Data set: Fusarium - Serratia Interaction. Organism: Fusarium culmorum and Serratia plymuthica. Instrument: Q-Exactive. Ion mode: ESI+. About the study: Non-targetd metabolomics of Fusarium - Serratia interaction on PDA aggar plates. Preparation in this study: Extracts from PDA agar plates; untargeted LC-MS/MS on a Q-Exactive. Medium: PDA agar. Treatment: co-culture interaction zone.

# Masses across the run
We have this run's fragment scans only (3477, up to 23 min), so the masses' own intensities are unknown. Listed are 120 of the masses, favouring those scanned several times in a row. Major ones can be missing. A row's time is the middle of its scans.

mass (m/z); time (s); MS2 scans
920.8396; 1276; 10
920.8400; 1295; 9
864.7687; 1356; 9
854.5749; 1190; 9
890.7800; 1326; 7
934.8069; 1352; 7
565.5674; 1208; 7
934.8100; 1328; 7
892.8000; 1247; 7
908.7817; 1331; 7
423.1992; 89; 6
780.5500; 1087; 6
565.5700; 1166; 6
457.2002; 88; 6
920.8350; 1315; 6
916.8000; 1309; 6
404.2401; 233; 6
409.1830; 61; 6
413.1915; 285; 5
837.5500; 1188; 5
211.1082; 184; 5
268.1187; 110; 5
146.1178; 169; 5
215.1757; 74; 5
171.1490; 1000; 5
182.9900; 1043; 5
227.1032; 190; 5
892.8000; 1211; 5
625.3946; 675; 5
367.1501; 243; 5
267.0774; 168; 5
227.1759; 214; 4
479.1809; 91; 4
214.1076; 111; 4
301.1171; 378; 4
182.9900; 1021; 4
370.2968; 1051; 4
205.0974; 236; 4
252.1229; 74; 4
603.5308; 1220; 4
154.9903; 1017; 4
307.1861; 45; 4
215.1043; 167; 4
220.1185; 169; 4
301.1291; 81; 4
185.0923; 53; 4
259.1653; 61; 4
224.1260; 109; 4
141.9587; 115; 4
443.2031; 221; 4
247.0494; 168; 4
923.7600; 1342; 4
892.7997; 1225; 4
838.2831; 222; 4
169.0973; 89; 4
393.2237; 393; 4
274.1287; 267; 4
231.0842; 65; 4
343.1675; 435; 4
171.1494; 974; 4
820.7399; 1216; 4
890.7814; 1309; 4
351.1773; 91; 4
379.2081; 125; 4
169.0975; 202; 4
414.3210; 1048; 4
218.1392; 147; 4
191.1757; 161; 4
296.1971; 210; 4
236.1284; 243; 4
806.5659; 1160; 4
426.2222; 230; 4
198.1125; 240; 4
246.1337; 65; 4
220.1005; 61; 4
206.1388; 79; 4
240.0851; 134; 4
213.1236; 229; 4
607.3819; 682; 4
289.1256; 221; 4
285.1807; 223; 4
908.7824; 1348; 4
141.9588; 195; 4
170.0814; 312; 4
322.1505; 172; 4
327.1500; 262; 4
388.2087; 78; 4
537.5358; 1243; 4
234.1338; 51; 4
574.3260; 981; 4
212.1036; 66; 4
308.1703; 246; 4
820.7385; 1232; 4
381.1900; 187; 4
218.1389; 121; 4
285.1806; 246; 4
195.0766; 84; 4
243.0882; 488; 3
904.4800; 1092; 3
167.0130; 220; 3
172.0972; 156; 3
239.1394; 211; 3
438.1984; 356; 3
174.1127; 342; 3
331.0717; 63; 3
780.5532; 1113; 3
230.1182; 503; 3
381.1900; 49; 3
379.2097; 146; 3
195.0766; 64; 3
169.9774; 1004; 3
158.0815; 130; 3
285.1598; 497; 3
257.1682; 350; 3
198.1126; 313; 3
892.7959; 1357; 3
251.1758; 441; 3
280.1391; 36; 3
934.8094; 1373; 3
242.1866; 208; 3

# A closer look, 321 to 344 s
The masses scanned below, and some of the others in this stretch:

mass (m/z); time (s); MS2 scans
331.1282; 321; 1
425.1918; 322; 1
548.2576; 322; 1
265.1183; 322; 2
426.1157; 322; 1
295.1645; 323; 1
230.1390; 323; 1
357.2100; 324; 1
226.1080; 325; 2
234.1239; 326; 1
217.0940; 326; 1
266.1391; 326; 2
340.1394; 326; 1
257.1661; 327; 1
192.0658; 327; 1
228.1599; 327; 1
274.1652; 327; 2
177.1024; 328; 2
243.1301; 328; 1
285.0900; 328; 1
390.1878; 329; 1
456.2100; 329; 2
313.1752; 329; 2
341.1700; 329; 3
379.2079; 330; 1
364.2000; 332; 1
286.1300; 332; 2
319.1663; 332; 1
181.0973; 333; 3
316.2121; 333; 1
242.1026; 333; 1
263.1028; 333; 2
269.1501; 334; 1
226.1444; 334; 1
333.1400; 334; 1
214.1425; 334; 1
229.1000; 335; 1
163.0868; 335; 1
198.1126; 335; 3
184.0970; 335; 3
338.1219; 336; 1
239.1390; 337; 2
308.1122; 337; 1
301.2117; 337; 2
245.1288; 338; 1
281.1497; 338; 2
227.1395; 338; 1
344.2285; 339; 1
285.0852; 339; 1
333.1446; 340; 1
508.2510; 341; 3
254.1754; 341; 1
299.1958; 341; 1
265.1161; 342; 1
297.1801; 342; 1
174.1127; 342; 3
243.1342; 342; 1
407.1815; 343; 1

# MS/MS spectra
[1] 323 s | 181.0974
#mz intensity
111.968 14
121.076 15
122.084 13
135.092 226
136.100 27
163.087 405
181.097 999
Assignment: Ion formula C9H13N2O2+; adduct and structure open.
Peaks: 135.092 C8H11N2+ loss of CH2O2; 163.087 C9H11N2O+ loss of H2O; 181.097 precursor

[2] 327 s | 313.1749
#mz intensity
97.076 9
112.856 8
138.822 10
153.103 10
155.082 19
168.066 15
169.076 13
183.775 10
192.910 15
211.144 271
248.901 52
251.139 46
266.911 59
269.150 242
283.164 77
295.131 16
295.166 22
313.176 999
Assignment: Neutral losses: CH2O to 283.164. Ranked ion formulas (unconfirmed): C15H25N2O5+ 0.74. Top candidate: [M+H]+ of C15H24N2O5. Under C15H25N2O5+: peaks explained: 295.166 C15H23N2O4+, 283.164 C14H23N2O4+, 269.150 C13H21N2O4+, 251.139 C13H19N2O3+, 211.144 C11H19N2O2+, 169.076 C11H9N2+, 168.066 C8H10NO3+, 155.082 C7H11N2O2+. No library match.

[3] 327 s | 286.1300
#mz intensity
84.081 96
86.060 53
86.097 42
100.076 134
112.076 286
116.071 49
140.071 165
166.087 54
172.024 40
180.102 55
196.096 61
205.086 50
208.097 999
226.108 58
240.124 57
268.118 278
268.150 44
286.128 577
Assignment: Ion formula C13H20NO6+; adduct and structure open.
Peaks: 84.081 C5H10N+; 86.060 C4H8NO+; 86.097 C5H12N+; 100.076 C5H10NO+; 112.076 C6H10NO+; 116.071 C5H10NO2+; 140.071 C7H10NO2+; 166.087 C9H12NO2+; 180.102 C10H14NO2+; 196.096 C10H14NO3+ loss of C3H6O3; 205.086 C12H13O3+; 208.097 C11H14NO3+ loss of C2H6O3; 226.108 C11H16NO4+ loss of C2H4O2; 240.124 C12H18NO4+ loss of CH2O2; 268.118 C13H18NO5+ loss of H2O; 286.128 precursor

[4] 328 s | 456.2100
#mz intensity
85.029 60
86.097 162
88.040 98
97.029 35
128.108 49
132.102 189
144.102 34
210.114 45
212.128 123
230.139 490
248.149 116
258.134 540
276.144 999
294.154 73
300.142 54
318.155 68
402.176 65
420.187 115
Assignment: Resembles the [M+H]+ spectrum of a known compound (CC(C)CC(NC(C=O)C(O)C(O)C(O)CO)C(=O)O, m/z 294.1547); the precursor differs by +C6H10O5. Likely C18H33NO12, observed as [M+H]+. The link is tentative.
Peaks: 85.029 C4H5O2+; 86.097 C5H12N+; 97.029 C5H5O2+; 128.108 C7H14NO+; 132.102 C6H14NO2+; 210.114 C11H16NO3+; 212.128 C11H18NO3+; 230.139 C11H20NO4+; 248.149 C11H22NO5+; 258.134 C12H20NO5+; 276.144 C12H22NO6+; 294.154 C12H24NO7+; 402.176 C18H28NO9+ loss of 3 H2O; 420.187 C18H30NO10+ loss of 2 H2O

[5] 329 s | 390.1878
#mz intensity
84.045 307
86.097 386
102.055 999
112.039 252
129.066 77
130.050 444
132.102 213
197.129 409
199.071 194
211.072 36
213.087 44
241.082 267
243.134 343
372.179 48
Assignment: Ion C16H28N3O8+, likely [M+H]+ of C16H27N3O8; structure open.
Peaks: 84.045 C4H6NO+; 86.097 C5H12N+; 102.055 C4H8NO2+; 112.039 C5H6NO2+; 129.066 C5H9N2O2+; 130.050 C5H8NO3+; 132.102 C6H14NO2+; 197.129 C10H17N2O2+; 199.071 C8H11N2O4+; 213.087 C9H13N2O4+; 241.082 C10H13N2O5+; 243.134 C11H19N2O4+

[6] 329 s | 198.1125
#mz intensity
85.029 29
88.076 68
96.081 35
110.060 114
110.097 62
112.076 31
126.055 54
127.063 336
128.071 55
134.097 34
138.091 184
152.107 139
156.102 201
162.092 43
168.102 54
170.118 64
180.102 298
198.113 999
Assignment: Ion formula C10H16NO3+; adduct and structure open.
Peaks: 85.029 C4H5O2+; 88.076 C4H10NO+; 96.081 C6H10N+; 110.060 C6H8NO+ loss of C4H8O2; 110.097 C7H12N+ loss of C3H4O3; 112.076 C6H10NO+ loss of C4H6O2; 126.055 C6H8NO2+ loss of C4H8O; 128.071 C6H10NO2+ loss of C4H6O; 134.097 C9H12N+ loss of CH2O2 + H2O; 138.091 C8H12NO+ loss of C2H4O2; 152.107 C9H14NO+ loss of CH2O2; 156.102 C8H14NO2+ loss of C2H2O; 162.092 C10H12NO+ loss of 2 H2O; 168.102 C9H14NO2+ loss of CH2O; 170.118 C9H16NO2+ loss of CO; 180.102 C10H14NO2+ loss of H2O; 198.113 precursor

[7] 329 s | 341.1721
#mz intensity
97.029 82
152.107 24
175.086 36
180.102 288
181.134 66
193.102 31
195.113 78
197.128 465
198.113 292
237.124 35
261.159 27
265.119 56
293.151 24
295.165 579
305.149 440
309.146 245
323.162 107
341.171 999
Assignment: Ion formula C16H25N2O6+; adduct and structure open.
Peaks: 97.029 C5H5O2+; 152.107 C9H14NO+; 175.086 C10H11N2O+; 180.102 C10H14NO2+; 181.134 C10H17N2O+; 193.102 C15H13+; 195.113 C10H15N2O2+; 197.128 C10H17N2O2+; 198.113 C10H16NO3+; 237.124 C12H17N2O3+; 261.159 C15H21N2O2+ loss of CH4O4; 265.119 C13H17N2O4+ loss of C3H8O2; 293.151 C15H21N2O4+ loss of CH4O2; 295.165 C15H23N2O4+ loss of CH2O2; 305.149 C16H21N2O4+ loss of 2 H2O; 309.146 C15H21N2O5+ loss of CH4O; 323.162 C16H23N2O5+ loss of H2O; 341.171 precursor
Chance of each structure for C16H24N2O6 [M+H]+: 18% Miridesap, O=C(O)C1CCCN1C(=O)CCCCC(=O)N1CCCC1C(=O)O; 82% other

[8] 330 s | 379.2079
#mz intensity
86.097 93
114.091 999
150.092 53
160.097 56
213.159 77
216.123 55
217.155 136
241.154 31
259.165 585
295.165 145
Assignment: Ion C16H31N2O8+, likely [M+H]+ of C16H30N2O8; structure open.
Peaks: 86.097 C5H12N+; 114.091 C6H12NO+; 150.092 C9H12NO+; 160.097 C7H14NO3+; 213.159 C11H21N2O2+; 216.123 C10H18NO4+; 217.155 C10H21N2O3+; 259.165 C12H23N2O4+; 295.165 C15H23N2O4+

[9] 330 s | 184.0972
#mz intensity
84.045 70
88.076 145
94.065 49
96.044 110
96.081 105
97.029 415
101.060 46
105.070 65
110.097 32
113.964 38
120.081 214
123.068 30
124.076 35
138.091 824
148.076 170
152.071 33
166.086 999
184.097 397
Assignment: Ion C9H14NO3+, likely [M+H]+ of C9H13NO3; structure open.
Peaks: 84.045 C4H6NO+; 88.076 C4H10NO+ loss of C5H4O2; 94.065 C6H8N+ loss of C3H6O3; 96.044 C5H6NO+ loss of C4H8O2; 96.081 C6H10N+ loss of C3H4O3; 97.029 C5H5O2+ loss of C4H9NO; 101.060 C5H9O2+ loss of C4H5NO; 105.070 C8H9+ loss of CH5NO3; 120.081 C8H10N+ loss of CH2O2 + H2O; 138.091 C8H12NO+ loss of CH2O2; 148.076 C9H10NO+ loss of 2 H2O; 166.086 C9H12NO2+ loss of H2O; 184.097 precursor

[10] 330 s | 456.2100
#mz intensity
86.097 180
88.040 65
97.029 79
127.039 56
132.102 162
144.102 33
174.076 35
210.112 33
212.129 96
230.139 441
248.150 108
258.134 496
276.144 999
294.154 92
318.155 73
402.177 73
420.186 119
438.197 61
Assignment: Ion C18H34NO12+, likely [M+H]+ of C18H33NO12; structure open.
Peaks: 86.097 C5H12N+; 88.040 C3H6NO2+; 97.029 C5H5O2+; 127.039 C6H7O3+; 132.102 C6H14NO2+; 212.129 C11H18NO3+; 230.139 C11H20NO4+; 248.150 C11H22NO5+; 258.134 C12H20NO5+; 276.144 C12H22NO6+; 294.154 C12H24NO7+; 318.155 C14H24NO7+; 402.177 C18H28NO9+ loss of 3 H2O; 420.186 C18H30NO10+ loss of 2 H2O; 438.197 C18H32NO11+ loss of H2O
Chance of each structure for C18H33NO12 [M+H]+: 21% CC(C)CC(NCC1(O)OCC(O)C(OC2OC(CO)C(O)C(O)C2O)C1O)C(=O)O; 13% CC(C)CC(NCC1(O)OC(CO)C(OC2OC(CO)C(O)C(O)C2O)C1O)C(=O)O; 66% other

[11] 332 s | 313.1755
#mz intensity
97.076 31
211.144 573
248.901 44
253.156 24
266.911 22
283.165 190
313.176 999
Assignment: Neutral losses: CH2O to 283.165. Ranked ion formulas (unconfirmed): C15H25N2O5+ 0.67. Top candidate: [M+H]+ of C15H24N2O5. Under C15H25N2O5+: peaks explained: 283.165 C14H23N2O4+, 253.156 C13H21N2O3+, 211.144 C11H19N2O2+, 97.076 C5H9N2+. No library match.

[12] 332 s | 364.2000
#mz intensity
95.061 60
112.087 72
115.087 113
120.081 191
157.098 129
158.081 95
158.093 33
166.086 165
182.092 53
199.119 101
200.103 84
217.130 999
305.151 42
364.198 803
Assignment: Tentatively CC(=O)NC(CCCN=C(N)N)C(=O)NC(Cc1ccccc1)C(=O)O or a related isomer (C17H25N5O4, [M+H]+). Likely class: Polypeptides.
Peaks: 95.061 C5H7N2+; 112.087 C5H10N3+; 115.087 C5H11N2O+; 120.081 C8H10N+; 157.098 C7H13N2O2+; 158.081 C7H12NO3+; 166.086 C9H12NO2+; 182.092 C8H12N3O2+; 199.119 C8H15N4O2+; 200.103 C8H14N3O3+; 217.130 C8H17N4O3+; 305.151 C16H21N2O4+ loss of CH5N3; 364.198 precursor
Chance of each structure for C17H25N5O4 [M+H]+: 41% CC(=O)NC(CCCN=C(N)N)C(=O)NC(Cc1ccccc1)C(=O)O; 59% other

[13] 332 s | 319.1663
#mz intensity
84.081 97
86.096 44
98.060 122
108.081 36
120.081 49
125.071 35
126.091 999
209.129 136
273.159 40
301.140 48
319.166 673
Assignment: Best ion formula, uncertain: C17H23N2O4+.
Peaks: 84.081 C5H10N+; 86.096 C5H12N+; 98.060 C5H8NO+; 120.081 C8H10N+; 126.091 C7H12NO+; 209.129 C11H17N2O2+; 319.166 precursor

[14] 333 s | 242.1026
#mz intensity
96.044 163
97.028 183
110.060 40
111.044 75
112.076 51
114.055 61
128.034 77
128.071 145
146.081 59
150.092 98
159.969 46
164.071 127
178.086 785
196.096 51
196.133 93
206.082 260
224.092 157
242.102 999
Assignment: Ion C11H16NO5+, likely [M+H]+ of C11H15NO5; structure open.
Peaks: 96.044 C5H6NO+; 97.028 C5H5O2+; 110.060 C6H8NO+; 111.044 C6H7O2+; 112.076 C6H10NO+; 114.055 C5H8NO2+; 128.034 C5H6NO3+; 128.071 C6H10NO2+; 146.081 C6H12NO3+ loss of C5H4O2; 150.092 C9H12NO+ loss of C2H4O4; 164.071 C9H10NO2+ loss of C2H6O3; 178.086 C10H12NO2+ loss of CH2O2 + H2O; 196.096 C10H14NO3+ loss of CH2O2; 206.082 C11H12NO3+ loss of 2 H2O; 224.092 C11H14NO4+ loss of H2O; 242.102 precursor

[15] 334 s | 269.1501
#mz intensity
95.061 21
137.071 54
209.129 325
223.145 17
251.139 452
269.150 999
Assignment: Ion C13H21N2O4+, likely [M+H]+ of C13H20N2O4; structure open.
Peaks: 95.061 C5H7N2+; 137.071 C7H9N2O+; 209.129 C11H17N2O2+ loss of C2H4O2; 251.139 C13H19N2O3+ loss of H2O; 269.150 precursor

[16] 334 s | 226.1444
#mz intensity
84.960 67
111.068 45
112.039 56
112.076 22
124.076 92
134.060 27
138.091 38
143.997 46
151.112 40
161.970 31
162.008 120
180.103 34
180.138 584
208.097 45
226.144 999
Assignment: Ion C12H20NO3+, likely [M+H]+ of C12H19NO3; structure open. Likely class: Carboxylic acids and derivatives.
Peaks: 112.039 C5H6NO2+; 124.076 C7H10NO+; 138.091 C8H12NO+ loss of C4H8O2; 151.112 C10H15O+ loss of C2H5NO2; 180.103 C10H14NO2+ loss of C2H6O; 180.138 C11H18NO+ loss of CH2O2; 226.144 precursor

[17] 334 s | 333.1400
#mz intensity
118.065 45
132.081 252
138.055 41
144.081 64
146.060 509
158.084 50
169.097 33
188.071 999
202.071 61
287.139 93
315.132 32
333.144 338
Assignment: Ranked ion formulas (unconfirmed): C18H19F2N2O2+ 0.68. Top candidate: [M+H]+ of C18H18F2N2O2. Under C18H19F2N2O2+: assigned product ions: 188.071 C11H10NO2+, 146.060 C9H8NO+, 144.081 C10H10N+, 138.055 C7H8NO2+, 132.081 C9H10N+, 118.065 C8H8N+. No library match.

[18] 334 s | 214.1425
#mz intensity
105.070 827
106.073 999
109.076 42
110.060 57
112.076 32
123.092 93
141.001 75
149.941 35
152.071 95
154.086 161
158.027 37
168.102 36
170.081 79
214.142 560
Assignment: Formula: undetermined. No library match.

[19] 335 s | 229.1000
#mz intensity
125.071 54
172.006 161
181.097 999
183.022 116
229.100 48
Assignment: Ion C10H17N2O2S+, likely [M+H]+ of C10H16N2O2S; structure open.
Peaks: 125.071 C6H9N2O+; 181.097 C9H13N2O2+ loss of CH4S; 229.100 precursor
Chance of each structure for C10H16N2O2S [M+H]+: 34% cyclo(methionylpropyl), CSCCC1NC(=O)C2CCCN2C1=O; 66% other

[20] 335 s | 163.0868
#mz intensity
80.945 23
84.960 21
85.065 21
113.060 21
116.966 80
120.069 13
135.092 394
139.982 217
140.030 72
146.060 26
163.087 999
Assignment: Ion formula C9H11N2O+; adduct and structure open.
Peaks: 85.065 C5H9O+ loss of C4H2N2; 135.092 C8H11N2+ loss of CO; 146.060 C9H8NO+ loss of NH3; 163.087 precursor

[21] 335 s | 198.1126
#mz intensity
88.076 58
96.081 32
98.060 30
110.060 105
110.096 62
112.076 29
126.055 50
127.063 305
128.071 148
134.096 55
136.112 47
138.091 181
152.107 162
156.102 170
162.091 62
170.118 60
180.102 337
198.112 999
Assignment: Ion formula C10H16NO3+; adduct and structure open.
Peaks: 88.076 C4H10NO+; 96.081 C6H10N+; 98.060 C5H8NO+; 110.060 C6H8NO+ loss of C4H8O2; 110.096 C7H12N+ loss of C3H4O3; 112.076 C6H10NO+ loss of C4H6O2; 126.055 C6H8NO2+ loss of C4H8O; 128.071 C6H10NO2+ loss of C4H6O; 134.096 C9H12N+ loss of CH2O2 + H2O; 136.112 C9H14N+ loss of CH2O3; 138.091 C8H12NO+ loss of C2H4O2; 152.107 C9H14NO+ loss of CH2O2; 156.102 C8H14NO2+ loss of C2H2O; 162.091 C10H12NO+ loss of 2 H2O; 170.118 C9H16NO2+ loss of CO; 180.102 C10H14NO2+ loss of H2O; 198.112 precursor

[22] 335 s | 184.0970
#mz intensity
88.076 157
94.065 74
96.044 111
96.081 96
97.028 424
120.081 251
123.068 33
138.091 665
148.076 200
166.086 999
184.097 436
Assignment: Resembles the [M+H]+ spectrum of Terrein (CCCC1CC(=O)C(=O)C1=O, m/z 155.0703); the precursor differs by +CH3N. So [M+H]+ of C9H13NO3. Treat the relationship as a lead only.
Peaks: 120.081 C8H10N+ loss of CH2O2 + H2O; 138.091 C8H12NO+ loss of CH2O2; 148.076 C9H10NO+ loss of 2 H2O; 166.086 C9H12NO2+ loss of H2O; 184.097 precursor

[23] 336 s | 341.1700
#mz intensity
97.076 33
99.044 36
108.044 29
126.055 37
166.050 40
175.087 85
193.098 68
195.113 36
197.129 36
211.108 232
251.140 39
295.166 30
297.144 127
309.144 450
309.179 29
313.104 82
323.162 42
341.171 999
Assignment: Best ion formula, uncertain: C16H25N2O6+.
Peaks: 97.076 C5H9N2+; 99.044 C5H7O2+; 108.044 C6H6NO+; 126.055 C6H8NO2+; 166.050 C8H8NO3+; 175.087 C10H11N2O+; 193.098 C10H13N2O2+; 195.113 C10H15N2O2+; 197.129 C10H17N2O2+; 211.108 C10H15N2O3+; 251.140 C13H19N2O3+ loss of C3H6O3; 295.166 C15H23N2O4+ loss of CH2O2; 297.144 C14H21N2O5+ loss of C2H4O; 309.144 C15H21N2O5+ loss of CH4O; 323.162 C16H23N2O5+ loss of H2O; 341.171 precursor
Chance of each structure for C16H24N2O6 [M+H]+: 14% CCOC(=O)N1CCC2(CC1)OC(=O)C(C)=C2C(=O)NCCOC; 86% other

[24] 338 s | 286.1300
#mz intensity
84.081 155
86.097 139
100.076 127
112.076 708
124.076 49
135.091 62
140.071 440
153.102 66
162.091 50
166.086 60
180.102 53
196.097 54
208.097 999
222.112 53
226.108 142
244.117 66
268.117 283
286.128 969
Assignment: Ion formula C13H20NO6+; adduct and structure open.
Peaks: 84.081 C5H10N+; 86.097 C5H12N+; 100.076 C5H10NO+; 112.076 C6H10NO+; 124.076 C7H10NO+; 140.071 C7H10NO2+; 162.091 C10H12NO+; 166.086 C9H12NO2+; 180.102 C10H14NO2+; 196.097 C10H14NO3+ loss of C3H6O3; 208.097 C11H14NO3+ loss of C2H6O3; 222.112 C12H16NO3+ loss of CH2O2 + H2O; 226.108 C11H16NO4+ loss of C2H4O2; 244.117 C11H18NO5+ loss of C2H2O; 268.117 C13H18NO5+ loss of H2O; 286.128 precursor

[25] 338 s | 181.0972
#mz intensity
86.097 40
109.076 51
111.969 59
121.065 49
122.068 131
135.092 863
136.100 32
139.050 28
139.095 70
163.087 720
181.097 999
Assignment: Ion formula C9H13N2O2+; adduct and structure open.
Peaks: 109.076 C6H9N2+ loss of C3H4O2; 121.065 C8H9O+ loss of CH4N2O; 135.092 C8H11N2+ loss of CH2O2; 163.087 C9H11N2O+ loss of H2O; 181.097 precursor

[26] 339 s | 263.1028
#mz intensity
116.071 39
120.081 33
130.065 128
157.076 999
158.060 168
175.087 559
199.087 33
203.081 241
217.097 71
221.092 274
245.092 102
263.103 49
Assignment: Ion formula C13H15N2O4+; adduct and structure open. Likely class: Indoles and derivatives.
Peaks: 130.065 C9H8N+; 157.076 C10H9N2+; 158.060 C10H8NO+; 175.087 C10H11N2O+ loss of C3H4O3; 203.081 C11H11N2O2+ loss of C2H4O2; 217.097 C12H13N2O2+ loss of CH2O2; 221.092 C11H13N2O3+ loss of C2H2O; 245.092 C13H13N2O3+ loss of H2O; 263.103 precursor

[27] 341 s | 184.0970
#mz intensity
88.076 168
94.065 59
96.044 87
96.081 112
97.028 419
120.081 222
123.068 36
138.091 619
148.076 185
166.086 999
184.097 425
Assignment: Ion C9H14NO3+, likely [M+H]+ of C9H13NO3; structure open.
Peaks: 88.076 C4H10NO+ loss of C5H4O2; 94.065 C6H8N+ loss of C3H6O3; 96.044 C5H6NO+ loss of C4H8O2; 96.081 C6H10N+ loss of C3H4O3; 97.028 C5H5O2+ loss of C4H9NO; 120.081 C8H10N+ loss of CH2O2 + H2O; 138.091 C8H12NO+ loss of CH2O2; 148.076 C9H10NO+ loss of 2 H2O; 166.086 C9H12NO2+ loss of H2O; 184.097 precursor

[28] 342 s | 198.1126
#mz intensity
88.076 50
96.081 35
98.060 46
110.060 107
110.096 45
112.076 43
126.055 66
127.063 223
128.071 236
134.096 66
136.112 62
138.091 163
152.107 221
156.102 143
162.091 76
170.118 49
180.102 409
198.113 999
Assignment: Ion formula C10H16NO3+; adduct and structure open.
Peaks: 88.076 C4H10NO+; 96.081 C6H10N+; 98.060 C5H8NO+; 110.060 C6H8NO+ loss of C4H8O2; 110.096 C7H12N+ loss of C3H4O3; 112.076 C6H10NO+ loss of C4H6O2; 126.055 C6H8NO2+ loss of C4H8O; 128.071 C6H10NO2+ loss of C4H6O; 134.096 C9H12N+ loss of CH2O2 + H2O; 136.112 C9H14N+ loss of CH2O3; 138.091 C8H12NO+ loss of C2H4O2; 152.107 C9H14NO+ loss of CH2O2; 156.102 C8H14NO2+ loss of C2H2O; 162.091 C10H12NO+ loss of 2 H2O; 170.118 C9H16NO2+ loss of CO; 180.102 C10H14NO2+ loss of H2O; 198.113 precursor

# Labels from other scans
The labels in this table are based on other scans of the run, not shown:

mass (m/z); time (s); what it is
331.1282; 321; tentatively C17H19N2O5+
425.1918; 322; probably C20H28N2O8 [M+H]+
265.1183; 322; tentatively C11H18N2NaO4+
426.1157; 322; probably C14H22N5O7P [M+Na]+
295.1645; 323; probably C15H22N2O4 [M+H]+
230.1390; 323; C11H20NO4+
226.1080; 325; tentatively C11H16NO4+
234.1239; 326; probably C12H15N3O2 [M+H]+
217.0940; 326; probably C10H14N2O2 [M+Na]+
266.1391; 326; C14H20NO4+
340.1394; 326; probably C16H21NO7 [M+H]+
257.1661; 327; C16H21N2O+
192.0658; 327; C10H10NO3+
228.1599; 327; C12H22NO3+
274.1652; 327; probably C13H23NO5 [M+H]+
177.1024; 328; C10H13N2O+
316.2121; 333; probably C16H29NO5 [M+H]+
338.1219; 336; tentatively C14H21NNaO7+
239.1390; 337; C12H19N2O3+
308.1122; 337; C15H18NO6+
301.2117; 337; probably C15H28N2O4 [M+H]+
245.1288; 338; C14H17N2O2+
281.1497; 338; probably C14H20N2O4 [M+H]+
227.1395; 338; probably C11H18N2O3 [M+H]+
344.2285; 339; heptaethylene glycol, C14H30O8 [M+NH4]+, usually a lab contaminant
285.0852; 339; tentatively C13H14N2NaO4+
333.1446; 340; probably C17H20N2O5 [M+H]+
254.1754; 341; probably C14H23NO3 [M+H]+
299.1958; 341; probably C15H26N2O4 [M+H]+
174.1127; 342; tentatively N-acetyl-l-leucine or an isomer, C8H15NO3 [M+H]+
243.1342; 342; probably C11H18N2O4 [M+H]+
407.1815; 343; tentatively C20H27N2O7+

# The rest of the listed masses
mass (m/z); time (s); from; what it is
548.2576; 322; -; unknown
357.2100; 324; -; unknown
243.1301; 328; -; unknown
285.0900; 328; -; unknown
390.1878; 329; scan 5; probably C16H27N3O8 [M+H]+
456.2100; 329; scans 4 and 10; probably C18H33NO12 [M+H]+
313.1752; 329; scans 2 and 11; unknown
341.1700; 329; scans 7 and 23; C16H25N2O6+
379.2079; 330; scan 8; probably C16H30N2O8 [M+H]+
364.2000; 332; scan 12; tentatively CC(=O)NC(CCCN=C(N)N)C(=O)NC(Cc1ccccc1)C(=O)O or an isomer, C17H25N5O4 [M+H]+
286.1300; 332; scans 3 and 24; C13H20NO6+
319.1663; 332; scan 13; tentatively C17H23N2O4+
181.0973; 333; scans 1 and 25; C9H13N2O2+
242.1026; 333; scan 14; probably C11H15NO5 [M+H]+
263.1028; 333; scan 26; C13H15N2O4+
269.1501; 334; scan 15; probably C13H20N2O4 [M+H]+
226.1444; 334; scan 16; probably C12H19NO3 [M+H]+
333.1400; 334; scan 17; unknown
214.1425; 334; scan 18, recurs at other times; unknown (perhaps background, or a peak's tail)
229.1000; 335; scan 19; probably C10H16N2O2S [M+H]+
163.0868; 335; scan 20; C9H11N2O+
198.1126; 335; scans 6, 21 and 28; C10H16NO3+
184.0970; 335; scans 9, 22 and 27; probably C9H13NO3 [M+H]+
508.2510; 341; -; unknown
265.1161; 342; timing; probably [M+Na]+ of the molecule that gives 243.1342 (C11H18N2O4)
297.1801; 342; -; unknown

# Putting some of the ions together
- At 342 s, 2 masses probably come from one molecule, C11H18N2O4: 243.1342 [M+H]+ and 265.1161 [M+Na]+.